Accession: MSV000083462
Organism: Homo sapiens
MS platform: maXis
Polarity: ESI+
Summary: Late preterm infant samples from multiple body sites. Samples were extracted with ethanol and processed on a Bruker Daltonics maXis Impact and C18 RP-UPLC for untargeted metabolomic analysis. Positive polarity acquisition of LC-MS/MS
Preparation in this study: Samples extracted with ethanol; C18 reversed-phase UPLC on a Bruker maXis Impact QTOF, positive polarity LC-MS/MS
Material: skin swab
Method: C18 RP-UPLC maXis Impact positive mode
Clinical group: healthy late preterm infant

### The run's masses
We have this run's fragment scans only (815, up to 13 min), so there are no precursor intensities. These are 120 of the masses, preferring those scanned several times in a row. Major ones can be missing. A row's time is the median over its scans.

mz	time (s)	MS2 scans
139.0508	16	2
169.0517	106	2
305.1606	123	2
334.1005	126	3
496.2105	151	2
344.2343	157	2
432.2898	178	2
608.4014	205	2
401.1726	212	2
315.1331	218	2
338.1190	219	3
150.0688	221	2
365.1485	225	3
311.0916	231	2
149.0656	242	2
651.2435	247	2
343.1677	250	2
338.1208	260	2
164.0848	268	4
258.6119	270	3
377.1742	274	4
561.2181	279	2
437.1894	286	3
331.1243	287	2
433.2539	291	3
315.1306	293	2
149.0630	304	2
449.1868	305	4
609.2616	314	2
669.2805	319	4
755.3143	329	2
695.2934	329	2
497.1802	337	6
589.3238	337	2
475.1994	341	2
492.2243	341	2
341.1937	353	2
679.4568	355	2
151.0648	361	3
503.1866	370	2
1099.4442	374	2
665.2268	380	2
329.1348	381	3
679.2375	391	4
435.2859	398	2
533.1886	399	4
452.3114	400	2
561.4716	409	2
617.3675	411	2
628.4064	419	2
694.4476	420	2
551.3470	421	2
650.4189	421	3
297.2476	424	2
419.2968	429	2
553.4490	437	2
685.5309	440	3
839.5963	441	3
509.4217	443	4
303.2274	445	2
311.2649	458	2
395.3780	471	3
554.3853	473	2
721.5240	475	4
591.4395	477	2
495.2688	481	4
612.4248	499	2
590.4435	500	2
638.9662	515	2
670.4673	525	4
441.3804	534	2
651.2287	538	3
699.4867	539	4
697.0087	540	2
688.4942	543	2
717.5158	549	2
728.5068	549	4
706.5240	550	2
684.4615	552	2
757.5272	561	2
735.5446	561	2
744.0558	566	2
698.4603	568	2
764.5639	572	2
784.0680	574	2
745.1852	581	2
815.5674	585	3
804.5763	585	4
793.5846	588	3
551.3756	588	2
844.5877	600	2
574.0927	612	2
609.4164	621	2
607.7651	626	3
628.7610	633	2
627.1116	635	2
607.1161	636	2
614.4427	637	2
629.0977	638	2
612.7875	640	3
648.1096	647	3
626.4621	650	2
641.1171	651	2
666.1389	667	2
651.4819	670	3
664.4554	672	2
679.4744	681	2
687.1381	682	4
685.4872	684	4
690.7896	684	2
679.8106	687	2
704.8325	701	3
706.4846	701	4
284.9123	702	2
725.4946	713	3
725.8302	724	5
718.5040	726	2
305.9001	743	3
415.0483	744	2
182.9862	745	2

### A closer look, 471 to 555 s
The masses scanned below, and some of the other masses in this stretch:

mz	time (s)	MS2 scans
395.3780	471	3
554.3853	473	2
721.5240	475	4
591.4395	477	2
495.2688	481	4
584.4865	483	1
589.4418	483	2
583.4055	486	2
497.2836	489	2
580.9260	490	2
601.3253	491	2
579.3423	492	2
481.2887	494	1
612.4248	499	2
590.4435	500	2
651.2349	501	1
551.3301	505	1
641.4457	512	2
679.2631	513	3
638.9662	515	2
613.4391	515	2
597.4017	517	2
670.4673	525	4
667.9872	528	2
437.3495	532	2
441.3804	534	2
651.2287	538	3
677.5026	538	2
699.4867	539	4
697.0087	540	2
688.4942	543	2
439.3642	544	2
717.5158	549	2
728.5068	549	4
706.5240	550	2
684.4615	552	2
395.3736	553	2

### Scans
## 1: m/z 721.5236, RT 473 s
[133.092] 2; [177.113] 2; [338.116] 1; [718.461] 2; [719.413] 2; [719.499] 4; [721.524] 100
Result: The ion is C40H74NaO9+. This ion alone may not settle the call.

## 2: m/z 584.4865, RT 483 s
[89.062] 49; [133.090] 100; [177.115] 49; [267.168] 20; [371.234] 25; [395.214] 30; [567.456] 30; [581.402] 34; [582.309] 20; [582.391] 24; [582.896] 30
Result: Losses from the precursor: NH3 to 567.456. Fragments with one fitting formula: 89.062 C4H9O2+.

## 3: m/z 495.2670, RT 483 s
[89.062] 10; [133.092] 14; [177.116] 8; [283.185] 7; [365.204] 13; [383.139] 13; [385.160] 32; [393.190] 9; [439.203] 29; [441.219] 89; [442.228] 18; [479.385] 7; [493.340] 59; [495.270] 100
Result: Likely formula C30H39O4P ([M+H]+, ion C30H40O4P+). This scan alone may not settle the call. Confidence 0.77.
Candidates for C30H39O4P [M+H]+, with the chance of each: 0.33 tris(4-tert-butylphenyl) phosphate, CC(C)(C)c1ccc(OP(=O)(Oc2ccc(C(C)(C)C)cc2)Oc2ccc(C(C)(C)C)cc2)cc1; 0.10 tris[4-(2-methylpropyl)phenyl] phosphate, CC(C)Cc1ccc(OP(=O)(Oc2ccc(CC(C)C)cc2)Oc2ccc(CC(C)C)cc2)cc1; 0.57 none of these
Assigned peaks: m/z 383.139 C22H24O4P+; m/z 385.160 C22H26O4P+; m/z 439.203 C26H32O4P+; m/z 441.219 C26H34O4P+; m/z 495.270 C30H40O4P+ precursor

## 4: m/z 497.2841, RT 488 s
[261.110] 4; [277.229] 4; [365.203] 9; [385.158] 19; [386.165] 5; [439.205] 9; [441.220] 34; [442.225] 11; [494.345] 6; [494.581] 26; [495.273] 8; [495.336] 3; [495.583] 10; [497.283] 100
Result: Likely formula C28H43O4P ([M+Na]+, ion C28H43NaO4P+). Confidence 0.85. Likely class: Organic phosphoric acids and derivatives. This ion alone may not settle the call.
Assigned peaks: m/z 385.158 C20H27NaO4P+; m/z 439.205 C24H33NaO4P+; m/z 441.220 C24H35NaO4P+; m/z 497.283 C28H43NaO4P+ precursor

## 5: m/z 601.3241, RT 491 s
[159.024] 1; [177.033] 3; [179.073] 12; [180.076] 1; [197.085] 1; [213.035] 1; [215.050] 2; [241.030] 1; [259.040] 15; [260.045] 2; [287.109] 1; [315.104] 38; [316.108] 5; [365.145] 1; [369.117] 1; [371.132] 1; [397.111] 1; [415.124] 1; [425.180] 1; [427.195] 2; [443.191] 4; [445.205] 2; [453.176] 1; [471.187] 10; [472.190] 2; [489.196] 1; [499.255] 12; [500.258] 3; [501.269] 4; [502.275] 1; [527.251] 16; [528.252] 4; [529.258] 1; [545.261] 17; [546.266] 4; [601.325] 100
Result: Losses from the precursor: C4H8 to 545.261. Formula candidates: C30H49O12+, score 0.25.

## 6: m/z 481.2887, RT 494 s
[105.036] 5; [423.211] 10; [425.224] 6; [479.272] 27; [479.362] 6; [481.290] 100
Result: Ion formula probably C32H37N2O2+.

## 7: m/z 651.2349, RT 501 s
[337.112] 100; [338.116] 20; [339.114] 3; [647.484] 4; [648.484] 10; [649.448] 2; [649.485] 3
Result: Formula candidates: C31H39O15+, score 0.10.

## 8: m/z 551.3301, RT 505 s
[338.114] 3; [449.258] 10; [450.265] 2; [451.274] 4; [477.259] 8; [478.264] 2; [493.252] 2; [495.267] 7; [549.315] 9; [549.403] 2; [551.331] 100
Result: Ion formula probably C33H44FN2O4+. This scan alone may not settle the call. Confidence 0.73.
Candidates for C33H43FN2O4 [M+H]+, with the chance of each: 0.27 Cc1nc2c(cc(C3CCC(C)(C)CC3)n2C)c(-c2cc(F)c3c(c2C)CCCO3)c1C(OC(C)(C)C)C(=O)O; 0.73 none of these
Assigned peaks: m/z 477.259 C29H34FN2O3+; m/z 493.252 C29H34FN2O4+; m/z 495.267 C29H36FN2O4+; m/z 551.331 C33H44FN2O4+ precursor

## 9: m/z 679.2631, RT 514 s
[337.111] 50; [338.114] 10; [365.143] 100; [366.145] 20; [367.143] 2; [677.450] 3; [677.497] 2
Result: Formula candidates: C33H43O15+, score 0.32.

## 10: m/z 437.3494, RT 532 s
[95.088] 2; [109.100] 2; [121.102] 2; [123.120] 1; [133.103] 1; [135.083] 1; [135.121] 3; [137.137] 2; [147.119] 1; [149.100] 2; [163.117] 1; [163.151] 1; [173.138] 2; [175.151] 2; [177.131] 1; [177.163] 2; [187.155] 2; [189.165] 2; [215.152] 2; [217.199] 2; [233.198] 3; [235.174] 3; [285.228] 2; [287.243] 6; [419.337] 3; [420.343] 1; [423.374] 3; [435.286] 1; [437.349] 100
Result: Losses from the precursor: H2O to 419.337. Fragments with one fitting formula: 121.102 C9H13+, 95.088 C7H11+.

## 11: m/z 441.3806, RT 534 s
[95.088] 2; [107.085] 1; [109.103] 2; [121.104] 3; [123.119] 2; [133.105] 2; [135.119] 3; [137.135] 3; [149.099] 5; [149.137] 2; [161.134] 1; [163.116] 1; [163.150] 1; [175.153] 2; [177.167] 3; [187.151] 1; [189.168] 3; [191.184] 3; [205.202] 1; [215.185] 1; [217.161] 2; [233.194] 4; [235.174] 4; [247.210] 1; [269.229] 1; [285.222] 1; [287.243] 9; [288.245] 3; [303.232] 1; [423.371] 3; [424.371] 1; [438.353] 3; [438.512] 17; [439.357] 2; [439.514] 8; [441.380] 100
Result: Losses from the precursor: H2O to 423.371. Fragments with one fitting formula: 163.150 C12H19+, 123.119 C9H15+, 109.103 C8H13+.

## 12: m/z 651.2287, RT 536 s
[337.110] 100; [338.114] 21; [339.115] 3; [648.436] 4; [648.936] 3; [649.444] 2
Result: Formula candidates: C31H39O15+, score 0.30.

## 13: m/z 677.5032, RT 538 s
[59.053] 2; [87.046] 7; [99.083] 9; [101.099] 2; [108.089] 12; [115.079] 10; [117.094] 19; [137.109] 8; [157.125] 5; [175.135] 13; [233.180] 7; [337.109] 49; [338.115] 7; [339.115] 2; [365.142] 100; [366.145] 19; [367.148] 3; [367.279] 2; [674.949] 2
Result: Ion formula probably C37H70N2NaO7+. This scan alone may not settle the call.

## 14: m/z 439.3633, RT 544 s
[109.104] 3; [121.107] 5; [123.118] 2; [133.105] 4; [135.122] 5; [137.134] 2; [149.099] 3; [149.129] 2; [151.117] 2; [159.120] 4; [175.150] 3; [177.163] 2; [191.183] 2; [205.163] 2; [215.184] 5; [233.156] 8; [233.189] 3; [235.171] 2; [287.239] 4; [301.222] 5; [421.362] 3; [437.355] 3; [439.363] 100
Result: The ion is C30H47O2+. This scan alone may not settle the call.

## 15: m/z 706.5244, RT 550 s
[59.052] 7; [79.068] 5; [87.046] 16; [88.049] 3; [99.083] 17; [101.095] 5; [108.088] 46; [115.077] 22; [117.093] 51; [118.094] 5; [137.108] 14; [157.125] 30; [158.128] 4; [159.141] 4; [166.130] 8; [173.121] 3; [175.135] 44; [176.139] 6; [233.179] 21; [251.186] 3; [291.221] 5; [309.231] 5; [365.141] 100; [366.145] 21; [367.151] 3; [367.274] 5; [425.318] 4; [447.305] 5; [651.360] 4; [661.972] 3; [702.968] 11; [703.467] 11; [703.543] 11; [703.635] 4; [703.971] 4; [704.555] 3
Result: Ion formula probably C41H73NO6P+. This ion alone may not settle the call.

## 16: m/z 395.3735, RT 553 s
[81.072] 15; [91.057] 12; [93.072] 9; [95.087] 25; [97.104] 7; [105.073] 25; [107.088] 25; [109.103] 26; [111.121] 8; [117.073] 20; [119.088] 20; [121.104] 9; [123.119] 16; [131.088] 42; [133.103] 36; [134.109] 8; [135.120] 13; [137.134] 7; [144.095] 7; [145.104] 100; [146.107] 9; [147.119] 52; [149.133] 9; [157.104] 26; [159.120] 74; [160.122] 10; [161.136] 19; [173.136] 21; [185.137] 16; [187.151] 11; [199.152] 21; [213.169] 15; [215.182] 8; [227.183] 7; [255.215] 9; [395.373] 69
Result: Fragments with one fitting formula: 149.133 C11H17+, 137.134 C10H17+, 123.119 C9H15+, 95.087 C7H11+.

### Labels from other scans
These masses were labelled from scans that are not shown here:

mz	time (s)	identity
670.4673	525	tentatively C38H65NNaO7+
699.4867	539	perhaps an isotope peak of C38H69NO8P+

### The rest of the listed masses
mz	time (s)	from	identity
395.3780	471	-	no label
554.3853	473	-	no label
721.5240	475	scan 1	probably C40H74NaO9+
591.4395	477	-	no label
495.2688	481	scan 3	probably C30H39O4P [M+H]+
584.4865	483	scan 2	no label
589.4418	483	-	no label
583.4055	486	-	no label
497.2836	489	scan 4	probably C28H43O4P [M+Na]+
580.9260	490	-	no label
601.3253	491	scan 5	no label
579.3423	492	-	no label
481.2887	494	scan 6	tentatively C32H37N2O2+
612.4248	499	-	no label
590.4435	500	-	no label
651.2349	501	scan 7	no label
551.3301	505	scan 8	tentatively C33H44FN2O4+
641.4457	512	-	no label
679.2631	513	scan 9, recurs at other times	no label (perhaps background, or a peak's tail)
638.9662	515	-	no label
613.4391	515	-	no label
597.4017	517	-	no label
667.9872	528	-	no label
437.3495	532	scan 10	no label
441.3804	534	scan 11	no label
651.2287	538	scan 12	no label
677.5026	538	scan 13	tentatively C37H70N2NaO7+
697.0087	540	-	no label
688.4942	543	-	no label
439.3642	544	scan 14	probably C30H47O2+
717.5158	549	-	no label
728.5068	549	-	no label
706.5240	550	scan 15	tentatively C41H73NO6P+
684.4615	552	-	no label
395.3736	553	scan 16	no label